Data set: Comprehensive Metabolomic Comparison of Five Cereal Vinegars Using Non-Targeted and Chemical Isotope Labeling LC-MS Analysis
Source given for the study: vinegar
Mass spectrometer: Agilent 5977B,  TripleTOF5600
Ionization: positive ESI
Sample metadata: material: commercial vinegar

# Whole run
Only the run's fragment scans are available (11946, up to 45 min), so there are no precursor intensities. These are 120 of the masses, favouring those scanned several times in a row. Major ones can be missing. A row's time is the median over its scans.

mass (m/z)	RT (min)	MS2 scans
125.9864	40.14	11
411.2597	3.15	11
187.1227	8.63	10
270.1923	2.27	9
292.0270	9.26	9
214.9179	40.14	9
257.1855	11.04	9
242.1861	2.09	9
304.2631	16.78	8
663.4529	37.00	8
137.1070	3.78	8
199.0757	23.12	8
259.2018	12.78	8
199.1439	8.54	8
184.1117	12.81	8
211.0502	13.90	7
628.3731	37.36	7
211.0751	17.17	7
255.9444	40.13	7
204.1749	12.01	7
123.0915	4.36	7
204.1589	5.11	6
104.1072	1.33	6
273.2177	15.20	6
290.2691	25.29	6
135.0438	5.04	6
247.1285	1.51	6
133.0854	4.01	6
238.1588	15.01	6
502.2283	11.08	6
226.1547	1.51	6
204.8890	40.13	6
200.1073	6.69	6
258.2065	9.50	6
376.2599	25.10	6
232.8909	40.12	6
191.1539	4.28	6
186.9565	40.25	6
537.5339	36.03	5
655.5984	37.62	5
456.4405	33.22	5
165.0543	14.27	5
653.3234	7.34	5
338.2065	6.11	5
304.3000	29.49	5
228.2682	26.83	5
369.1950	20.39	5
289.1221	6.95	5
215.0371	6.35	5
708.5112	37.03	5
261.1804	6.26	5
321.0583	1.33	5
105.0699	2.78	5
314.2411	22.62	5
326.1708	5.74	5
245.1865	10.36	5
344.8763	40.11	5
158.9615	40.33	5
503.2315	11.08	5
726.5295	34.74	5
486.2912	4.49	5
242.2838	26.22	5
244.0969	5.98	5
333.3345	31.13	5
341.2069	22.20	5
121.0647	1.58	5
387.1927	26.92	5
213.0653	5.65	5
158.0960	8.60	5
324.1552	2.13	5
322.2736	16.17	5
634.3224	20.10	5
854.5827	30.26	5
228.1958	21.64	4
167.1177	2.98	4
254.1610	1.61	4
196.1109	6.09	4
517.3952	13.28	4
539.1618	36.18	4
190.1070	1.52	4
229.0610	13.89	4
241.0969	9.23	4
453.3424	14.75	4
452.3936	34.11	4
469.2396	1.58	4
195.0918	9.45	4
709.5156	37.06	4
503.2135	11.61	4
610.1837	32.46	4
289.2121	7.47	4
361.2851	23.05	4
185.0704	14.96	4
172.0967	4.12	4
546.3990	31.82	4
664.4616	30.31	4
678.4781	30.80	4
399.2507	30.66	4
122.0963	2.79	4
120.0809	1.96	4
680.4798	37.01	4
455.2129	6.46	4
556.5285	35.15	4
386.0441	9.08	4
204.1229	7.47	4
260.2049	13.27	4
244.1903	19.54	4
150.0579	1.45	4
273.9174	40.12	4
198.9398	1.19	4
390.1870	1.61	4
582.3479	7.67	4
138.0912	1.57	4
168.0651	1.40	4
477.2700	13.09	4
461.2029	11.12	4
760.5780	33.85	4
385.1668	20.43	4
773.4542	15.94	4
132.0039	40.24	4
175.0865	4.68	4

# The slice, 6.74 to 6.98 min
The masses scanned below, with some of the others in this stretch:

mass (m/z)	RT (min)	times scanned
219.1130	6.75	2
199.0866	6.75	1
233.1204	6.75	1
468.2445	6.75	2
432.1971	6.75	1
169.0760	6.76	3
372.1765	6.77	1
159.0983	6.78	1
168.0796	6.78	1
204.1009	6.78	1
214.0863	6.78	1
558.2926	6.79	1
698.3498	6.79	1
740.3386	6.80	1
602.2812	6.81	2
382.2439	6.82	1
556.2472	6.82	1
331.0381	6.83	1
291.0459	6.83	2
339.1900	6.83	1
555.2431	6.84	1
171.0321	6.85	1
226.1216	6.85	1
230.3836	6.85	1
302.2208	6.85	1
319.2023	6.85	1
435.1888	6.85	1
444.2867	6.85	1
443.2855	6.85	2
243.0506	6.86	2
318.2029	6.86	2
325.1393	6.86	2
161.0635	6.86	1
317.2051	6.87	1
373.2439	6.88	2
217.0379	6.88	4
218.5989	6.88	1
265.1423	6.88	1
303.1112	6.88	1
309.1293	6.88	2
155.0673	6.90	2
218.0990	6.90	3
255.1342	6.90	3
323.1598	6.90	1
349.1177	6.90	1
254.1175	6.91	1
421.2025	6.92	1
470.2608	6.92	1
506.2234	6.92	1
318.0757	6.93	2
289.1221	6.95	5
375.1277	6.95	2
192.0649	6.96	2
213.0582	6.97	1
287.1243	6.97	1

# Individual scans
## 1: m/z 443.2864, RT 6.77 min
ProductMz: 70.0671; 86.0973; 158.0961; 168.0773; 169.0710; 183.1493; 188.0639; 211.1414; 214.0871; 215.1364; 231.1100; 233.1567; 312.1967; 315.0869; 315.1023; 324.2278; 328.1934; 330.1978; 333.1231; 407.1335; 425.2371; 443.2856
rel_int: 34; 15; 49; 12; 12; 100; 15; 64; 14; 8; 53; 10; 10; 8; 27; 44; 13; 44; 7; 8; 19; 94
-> C21H39N4O6+; most likely C21H38N4O6 as [M+H]+. No structure assigned. (p = 0.83). Likely class: Polypeptides. A better scan would help confirm this.
Fragment ions: m/z 86.0973 C5H12N+ | m/z 158.0961 C11H12N+ | m/z 168.0773 C7H10N3O2+ | m/z 169.0710 C5H13O6+ | m/z 183.1493 C10H19N2O+ | m/z 188.0639 C15H8+• | m/z 211.1414 C6H19N4O4+ | m/z 214.0871 C13H12NO2+ | m/z 231.1100 C8H15N4O4+ | m/z 312.1967 C20H26NO2+ | m/z 324.2278 C17H30N3O3+ | m/z 328.1934 C20H26NO3+ | m/z 443.2856 C21H39N4O6+ precursor

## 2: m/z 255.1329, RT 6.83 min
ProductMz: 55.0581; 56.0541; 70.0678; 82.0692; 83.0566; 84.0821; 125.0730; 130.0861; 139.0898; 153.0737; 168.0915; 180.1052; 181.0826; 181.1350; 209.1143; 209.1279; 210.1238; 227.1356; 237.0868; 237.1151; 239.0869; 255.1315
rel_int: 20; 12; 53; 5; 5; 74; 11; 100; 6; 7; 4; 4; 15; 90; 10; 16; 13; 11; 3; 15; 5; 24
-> Ion formula probably C12H19N2O4+. This spectrum alone may not be enough to confirm it. (p = 0.76).
Fragment ions: m/z 84.0821 C5H10N+ | m/z 130.0861 C6H12NO2+ | m/z 181.1350 C10H17N2O+ | m/z 209.1279 C11H17N2O2+
Ranked candidates for C12H18N2O4 [M+H]+: 25% Pyridosine, Cc1cc(=O)c(O)cn1CCCCC(N)C(=O)O | 9% Cc1c(O)c(=O)ccn1CCCCC(N)C(=O)O | 66% not listed

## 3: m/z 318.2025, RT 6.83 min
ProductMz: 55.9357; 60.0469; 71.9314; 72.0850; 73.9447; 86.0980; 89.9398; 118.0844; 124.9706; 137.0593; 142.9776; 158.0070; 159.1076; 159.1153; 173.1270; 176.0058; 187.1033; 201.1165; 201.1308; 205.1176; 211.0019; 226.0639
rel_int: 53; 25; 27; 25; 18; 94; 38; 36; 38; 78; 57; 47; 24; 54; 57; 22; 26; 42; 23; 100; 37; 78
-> The ion is C14H28N3O5+. A better scan would help confirm this. Much of the strong signal is not assigned to this ion.

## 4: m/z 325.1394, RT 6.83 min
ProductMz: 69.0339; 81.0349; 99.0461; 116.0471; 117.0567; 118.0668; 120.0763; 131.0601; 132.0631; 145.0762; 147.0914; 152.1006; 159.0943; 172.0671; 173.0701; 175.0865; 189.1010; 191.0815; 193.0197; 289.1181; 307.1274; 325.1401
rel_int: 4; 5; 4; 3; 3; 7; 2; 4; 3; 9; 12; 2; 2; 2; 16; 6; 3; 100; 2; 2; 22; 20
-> Likely Quinoxalinedione + 2Methyl +, Cc1cc2[nH]c(=O)c(=O)n(CC(O)C(O)C(O)CO)c2cc1C (C15H20N2O6, [M+H]+). (p = 0.76). Likely class: Diazanaphthalenes.
Fragment ions: m/z 81.0349 C5H5O+ | m/z 145.0762 C9H9N2+ | m/z 147.0914 C9H11N2+ | m/z 175.0865 C10H11N2O+ | m/z 191.0815 C10H11N2O2+ (*n1c(=O)c(=O)[nH]c2cc(C)c(C)cc21) | m/z 307.1274 C15H19N2O5+ | m/z 325.1401 C15H21N2O6+ precursor
Ranked candidates for C15H20N2O6 [M+H]+: 76% Quinoxalinedione + 2Methyl +, Cc1cc2[nH]c(=O)c(=O)n(CC(O)C(O)C(O)CO)c2cc1C | 5% Cc1cc2[nH]c(=O)c(=O)[nH]c2c(CC(O)C(O)C(O)CO)c1C | 19% not listed

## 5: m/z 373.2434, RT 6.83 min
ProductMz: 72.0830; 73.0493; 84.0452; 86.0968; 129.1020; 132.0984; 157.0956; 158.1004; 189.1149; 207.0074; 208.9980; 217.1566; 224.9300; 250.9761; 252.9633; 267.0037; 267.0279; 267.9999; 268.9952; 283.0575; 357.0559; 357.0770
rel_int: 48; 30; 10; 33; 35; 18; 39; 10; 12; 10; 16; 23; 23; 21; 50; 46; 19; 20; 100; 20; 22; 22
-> By mass alone: 86.0968 C5H12N+, 84.0452 C4H6NO+. Possible markers: 86.0968 (leucine or isoleucine immonium).

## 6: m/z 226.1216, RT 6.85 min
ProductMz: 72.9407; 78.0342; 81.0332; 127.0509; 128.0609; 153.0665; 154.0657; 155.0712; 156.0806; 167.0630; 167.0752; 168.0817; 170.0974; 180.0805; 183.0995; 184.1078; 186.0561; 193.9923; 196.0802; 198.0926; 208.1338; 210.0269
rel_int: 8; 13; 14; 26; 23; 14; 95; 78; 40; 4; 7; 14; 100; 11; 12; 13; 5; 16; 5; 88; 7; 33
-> Precursor loses C2H6O to 180.0805. Tentative formulas, best first: C15H16NO+ 0.81. Top candidate: [M+H]+ of C15H15NO. Assuming C15H16NO+: fragments: 198.0926 C13H12NO+, 180.0805 C13H10N+, 170.0974 C12H12N+, 168.0817 C12H10N+, 156.0806 C11H10N+, 154.0657 C11H8N+, 81.0332 C5H5O+, 78.0342 C5H4N+.

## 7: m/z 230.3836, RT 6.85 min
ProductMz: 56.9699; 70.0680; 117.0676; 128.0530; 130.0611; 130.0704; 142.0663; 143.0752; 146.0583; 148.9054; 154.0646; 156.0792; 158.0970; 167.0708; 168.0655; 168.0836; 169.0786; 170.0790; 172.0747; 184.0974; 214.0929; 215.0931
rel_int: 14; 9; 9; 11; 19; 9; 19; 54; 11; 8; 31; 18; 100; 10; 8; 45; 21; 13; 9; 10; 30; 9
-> No annotation.

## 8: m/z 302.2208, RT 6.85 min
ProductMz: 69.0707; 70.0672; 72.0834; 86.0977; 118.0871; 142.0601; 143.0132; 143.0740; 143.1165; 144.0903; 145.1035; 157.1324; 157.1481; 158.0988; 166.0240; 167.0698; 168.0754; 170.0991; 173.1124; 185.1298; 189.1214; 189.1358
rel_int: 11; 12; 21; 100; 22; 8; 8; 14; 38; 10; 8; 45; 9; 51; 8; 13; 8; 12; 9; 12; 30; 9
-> By mass alone: 86.0977 C5H12N+, 69.0707 C5H9+. Possible markers: 86.0977 (leucine or isoleucine immonium).

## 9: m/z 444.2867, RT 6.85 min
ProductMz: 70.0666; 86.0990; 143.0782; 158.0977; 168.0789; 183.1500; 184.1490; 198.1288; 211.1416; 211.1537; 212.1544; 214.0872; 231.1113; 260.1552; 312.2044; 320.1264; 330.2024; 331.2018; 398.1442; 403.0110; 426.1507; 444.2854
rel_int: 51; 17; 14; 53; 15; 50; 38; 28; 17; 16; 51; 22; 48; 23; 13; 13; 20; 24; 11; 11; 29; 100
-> By mass alone: 158.0977 C11H12N+.

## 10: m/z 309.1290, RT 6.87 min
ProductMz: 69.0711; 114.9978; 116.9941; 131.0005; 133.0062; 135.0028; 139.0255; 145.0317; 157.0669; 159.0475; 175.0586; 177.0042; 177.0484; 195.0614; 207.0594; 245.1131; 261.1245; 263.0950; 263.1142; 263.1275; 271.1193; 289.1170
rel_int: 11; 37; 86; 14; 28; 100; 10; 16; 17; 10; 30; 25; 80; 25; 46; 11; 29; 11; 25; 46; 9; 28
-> Precursor loses CH2O2 + H2O to 245.1131. By mass alone: 69.0711 C5H9+.

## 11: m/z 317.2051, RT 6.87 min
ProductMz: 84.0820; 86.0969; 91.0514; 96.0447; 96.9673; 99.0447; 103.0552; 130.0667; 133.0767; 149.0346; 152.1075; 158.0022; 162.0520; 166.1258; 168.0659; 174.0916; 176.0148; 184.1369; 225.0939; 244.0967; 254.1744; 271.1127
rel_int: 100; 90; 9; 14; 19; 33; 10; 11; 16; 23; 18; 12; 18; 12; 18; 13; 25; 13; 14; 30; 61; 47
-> By mass alone: 103.0552 C8H7+, 86.0969 C5H12N+, 84.0820 C5H10N+. Possible markers: 86.0969 (leucine or isoleucine immonium), 84.0820 (lysine or pipecolate immonium).

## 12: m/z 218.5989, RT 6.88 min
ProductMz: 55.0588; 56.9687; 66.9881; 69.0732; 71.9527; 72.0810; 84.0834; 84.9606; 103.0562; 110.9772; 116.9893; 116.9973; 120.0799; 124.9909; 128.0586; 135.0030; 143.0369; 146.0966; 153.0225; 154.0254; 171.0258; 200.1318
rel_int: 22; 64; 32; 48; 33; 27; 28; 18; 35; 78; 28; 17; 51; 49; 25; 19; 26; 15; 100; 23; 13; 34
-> No confident match or formula.

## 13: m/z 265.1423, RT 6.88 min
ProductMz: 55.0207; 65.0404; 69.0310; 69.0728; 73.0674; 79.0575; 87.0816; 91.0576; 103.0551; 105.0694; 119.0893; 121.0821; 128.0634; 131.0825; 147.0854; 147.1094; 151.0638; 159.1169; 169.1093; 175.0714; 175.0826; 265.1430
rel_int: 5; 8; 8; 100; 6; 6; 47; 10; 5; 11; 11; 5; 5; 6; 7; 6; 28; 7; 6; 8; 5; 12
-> Ion formula probably C15H21O4+. Much of the strong signal is not assigned to this ion.

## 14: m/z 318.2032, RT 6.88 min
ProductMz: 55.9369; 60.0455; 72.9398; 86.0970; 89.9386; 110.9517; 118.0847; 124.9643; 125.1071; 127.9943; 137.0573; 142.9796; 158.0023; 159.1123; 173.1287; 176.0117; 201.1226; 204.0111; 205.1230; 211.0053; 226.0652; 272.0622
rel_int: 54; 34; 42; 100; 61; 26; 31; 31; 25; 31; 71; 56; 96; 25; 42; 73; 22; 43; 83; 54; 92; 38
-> Ion formula probably C14H28N3O5+. A better scan would help confirm this. Much of the strong signal is not assigned to this ion.

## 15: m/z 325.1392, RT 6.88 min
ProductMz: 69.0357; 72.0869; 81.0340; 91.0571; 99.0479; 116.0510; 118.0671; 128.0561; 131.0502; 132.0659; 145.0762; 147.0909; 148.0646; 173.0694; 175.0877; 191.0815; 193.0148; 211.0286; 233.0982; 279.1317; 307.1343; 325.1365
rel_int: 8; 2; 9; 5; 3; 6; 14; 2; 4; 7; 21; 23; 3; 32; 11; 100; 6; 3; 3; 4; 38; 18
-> Likely Quinoxalinedione + 2Methyl +, Cc1cc2[nH]c(=O)c(=O)n(CC(O)C(O)C(O)CO)c2cc1C (C15H20N2O6, [M+H]+). (p = 0.75). Likely class: Diazanaphthalenes.
Fragment ions: m/z 81.0340 C5H5O+ | m/z 131.0502 C9H7O+ | m/z 132.0659 C5H10NO3+ | m/z 145.0762 C9H9N2+ | m/z 147.0909 C9H11N2+ | m/z 175.0877 C10H11N2O+ | m/z 191.0815 C10H11N2O2+ (*n1c(=O)c(=O)[nH]c2cc(C)c(C)cc21) | m/z 193.0148 C9H5O5+ | m/z 325.1365 C15H21N2O6+ precursor
Ranked candidates for C15H20N2O6 [M+H]+: 75% Quinoxalinedione + 2Methyl +, Cc1cc2[nH]c(=O)c(=O)n(CC(O)C(O)C(O)CO)c2cc1C | 5% Cc1cc2[nH]c(=O)c(=O)[nH]c2c(CC(O)C(O)C(O)CO)c1C | 20% not listed

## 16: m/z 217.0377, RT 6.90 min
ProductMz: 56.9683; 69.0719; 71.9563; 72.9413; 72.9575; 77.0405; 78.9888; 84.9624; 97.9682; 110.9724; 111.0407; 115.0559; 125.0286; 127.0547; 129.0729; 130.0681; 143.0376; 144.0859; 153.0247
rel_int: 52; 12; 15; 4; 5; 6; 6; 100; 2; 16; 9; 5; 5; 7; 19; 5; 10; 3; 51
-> Precursor loses C2H2O3 to 143.0376.

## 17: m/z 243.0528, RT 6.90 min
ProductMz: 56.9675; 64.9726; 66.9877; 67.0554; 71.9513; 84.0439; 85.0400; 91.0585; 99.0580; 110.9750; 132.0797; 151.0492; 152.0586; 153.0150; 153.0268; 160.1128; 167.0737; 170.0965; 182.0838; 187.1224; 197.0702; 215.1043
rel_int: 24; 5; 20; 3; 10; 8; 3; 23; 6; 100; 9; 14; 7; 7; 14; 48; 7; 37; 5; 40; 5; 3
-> Unknown.

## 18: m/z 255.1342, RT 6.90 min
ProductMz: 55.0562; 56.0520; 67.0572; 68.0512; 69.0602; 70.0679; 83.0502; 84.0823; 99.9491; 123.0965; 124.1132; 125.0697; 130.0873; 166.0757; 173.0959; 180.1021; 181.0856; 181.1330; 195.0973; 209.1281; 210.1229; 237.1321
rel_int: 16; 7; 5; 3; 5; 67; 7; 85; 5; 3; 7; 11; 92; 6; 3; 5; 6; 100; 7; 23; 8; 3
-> By mass alone: 130.0873 C6H12NO2+, 124.1132 C8H14N+, 83.0502 C5H7O+.

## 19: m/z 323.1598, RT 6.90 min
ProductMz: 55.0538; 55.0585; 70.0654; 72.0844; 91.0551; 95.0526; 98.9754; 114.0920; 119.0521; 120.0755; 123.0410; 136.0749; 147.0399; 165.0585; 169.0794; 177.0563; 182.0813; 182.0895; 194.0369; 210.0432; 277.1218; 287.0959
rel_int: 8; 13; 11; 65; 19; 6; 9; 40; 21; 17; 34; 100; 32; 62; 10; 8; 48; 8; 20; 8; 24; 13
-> C16H23N2O5+; most likely C16H22N2O5 as [M+H]+. No structure assigned. (p = 0.94). Likely class: Carboxylic acids and derivatives.
Fragment ions: m/z 55.0538 C4H7+ | m/z 70.0654 C4H8N+ | m/z 91.0551 C7H7+ | m/z 114.0920 C6H12NO+ | m/z 123.0410 C2H7N2O4+ | m/z 136.0749 C8H10NO+ | m/z 147.0399 C4H7N2O4+ | m/z 165.0585 C12H7N+• | m/z 177.0563 C10H9O3+ | m/z 182.0813 C9H12NO3+
Ranked candidates for C16H22N2O5 [M+H]+: 12% CC(=O)NC(C(=O)NC(Cc1ccc(O)cc1)C(=O)O)C(C)C (in silico) | 88% not listed

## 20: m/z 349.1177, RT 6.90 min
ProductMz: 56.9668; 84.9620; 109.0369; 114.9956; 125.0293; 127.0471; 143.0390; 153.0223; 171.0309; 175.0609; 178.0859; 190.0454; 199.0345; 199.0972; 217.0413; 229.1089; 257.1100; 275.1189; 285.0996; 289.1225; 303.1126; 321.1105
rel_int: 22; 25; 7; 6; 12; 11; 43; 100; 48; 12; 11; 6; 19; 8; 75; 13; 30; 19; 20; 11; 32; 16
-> Precursor loses CH2O2 to 303.1126, C2H2O3 to 275.1189.

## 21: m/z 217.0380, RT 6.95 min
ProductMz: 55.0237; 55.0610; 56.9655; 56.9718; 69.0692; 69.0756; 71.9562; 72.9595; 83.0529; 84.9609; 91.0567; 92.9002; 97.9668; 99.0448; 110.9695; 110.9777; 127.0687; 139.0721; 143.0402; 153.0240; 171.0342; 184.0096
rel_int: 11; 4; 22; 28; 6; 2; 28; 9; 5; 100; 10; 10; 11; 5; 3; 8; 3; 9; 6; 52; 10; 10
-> Precursor loses CH2O2 to 171.0342. By mass alone: 99.0448 C5H7O2+, 69.0692 C5H9+.

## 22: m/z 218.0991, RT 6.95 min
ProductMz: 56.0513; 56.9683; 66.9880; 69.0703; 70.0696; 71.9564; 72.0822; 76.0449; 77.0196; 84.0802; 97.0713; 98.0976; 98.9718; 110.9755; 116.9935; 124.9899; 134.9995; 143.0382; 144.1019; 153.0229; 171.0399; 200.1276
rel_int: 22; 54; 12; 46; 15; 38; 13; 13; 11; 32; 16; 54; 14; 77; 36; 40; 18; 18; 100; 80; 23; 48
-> Unknown.

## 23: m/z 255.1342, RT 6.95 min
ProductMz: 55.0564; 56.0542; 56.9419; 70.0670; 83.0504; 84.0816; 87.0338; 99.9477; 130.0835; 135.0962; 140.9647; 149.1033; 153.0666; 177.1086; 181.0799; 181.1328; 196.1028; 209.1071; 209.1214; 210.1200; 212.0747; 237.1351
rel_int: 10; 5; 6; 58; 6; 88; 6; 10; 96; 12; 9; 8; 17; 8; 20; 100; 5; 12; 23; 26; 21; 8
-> By mass alone: 84.0816 C5H10N+, 83.0504 C5H7O+. Possible markers: 84.0816 (lysine or pipecolate immonium).

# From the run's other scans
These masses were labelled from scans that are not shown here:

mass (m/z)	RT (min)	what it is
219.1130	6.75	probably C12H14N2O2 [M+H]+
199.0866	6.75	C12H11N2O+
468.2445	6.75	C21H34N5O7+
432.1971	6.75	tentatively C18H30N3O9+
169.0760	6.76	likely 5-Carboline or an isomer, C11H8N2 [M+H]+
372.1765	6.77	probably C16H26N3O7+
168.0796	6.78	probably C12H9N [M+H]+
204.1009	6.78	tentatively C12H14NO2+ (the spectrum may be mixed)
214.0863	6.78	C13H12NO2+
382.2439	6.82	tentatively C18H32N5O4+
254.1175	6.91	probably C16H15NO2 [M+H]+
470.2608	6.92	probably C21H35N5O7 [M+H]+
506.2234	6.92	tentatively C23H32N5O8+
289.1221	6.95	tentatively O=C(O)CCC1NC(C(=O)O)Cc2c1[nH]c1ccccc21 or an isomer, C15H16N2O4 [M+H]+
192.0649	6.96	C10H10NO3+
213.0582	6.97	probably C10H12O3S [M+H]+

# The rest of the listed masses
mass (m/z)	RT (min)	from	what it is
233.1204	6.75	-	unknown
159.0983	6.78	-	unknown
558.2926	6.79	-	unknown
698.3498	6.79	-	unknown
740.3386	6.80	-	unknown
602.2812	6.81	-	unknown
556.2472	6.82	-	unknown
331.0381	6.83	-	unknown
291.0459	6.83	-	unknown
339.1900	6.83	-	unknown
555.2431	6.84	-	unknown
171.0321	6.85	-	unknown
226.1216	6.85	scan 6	unknown
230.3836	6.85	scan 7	unknown
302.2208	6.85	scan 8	unknown
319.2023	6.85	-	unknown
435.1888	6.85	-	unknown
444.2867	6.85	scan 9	unknown
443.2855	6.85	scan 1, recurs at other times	probably C21H38N4O6 [M+H]+ (perhaps background, or a peak's tail)
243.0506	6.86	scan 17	unknown
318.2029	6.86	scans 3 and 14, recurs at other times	probably C14H28N3O5+ (the spectrum may be mixed) (perhaps background, or a peak's tail)
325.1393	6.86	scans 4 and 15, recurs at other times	likely Quinoxalinedione + 2Methyl +, C15H20N2O6 [M+H]+ (perhaps background, or a peak's tail)
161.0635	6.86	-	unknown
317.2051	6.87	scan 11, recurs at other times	unknown (perhaps background, or a peak's tail)
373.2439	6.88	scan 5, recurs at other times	unknown (perhaps background, or a peak's tail)
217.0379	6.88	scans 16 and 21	unknown
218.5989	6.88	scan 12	unknown
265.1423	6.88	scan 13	tentatively C15H21O4+ (the spectrum may be mixed)
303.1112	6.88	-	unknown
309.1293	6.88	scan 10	unknown
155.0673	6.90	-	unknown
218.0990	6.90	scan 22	unknown
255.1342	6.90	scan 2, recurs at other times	tentatively C12H19N2O4+ (perhaps background, or a peak's tail)
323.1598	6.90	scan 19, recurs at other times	probably C16H22N2O5 [M+H]+ (perhaps background, or a peak's tail)
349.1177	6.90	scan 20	unknown
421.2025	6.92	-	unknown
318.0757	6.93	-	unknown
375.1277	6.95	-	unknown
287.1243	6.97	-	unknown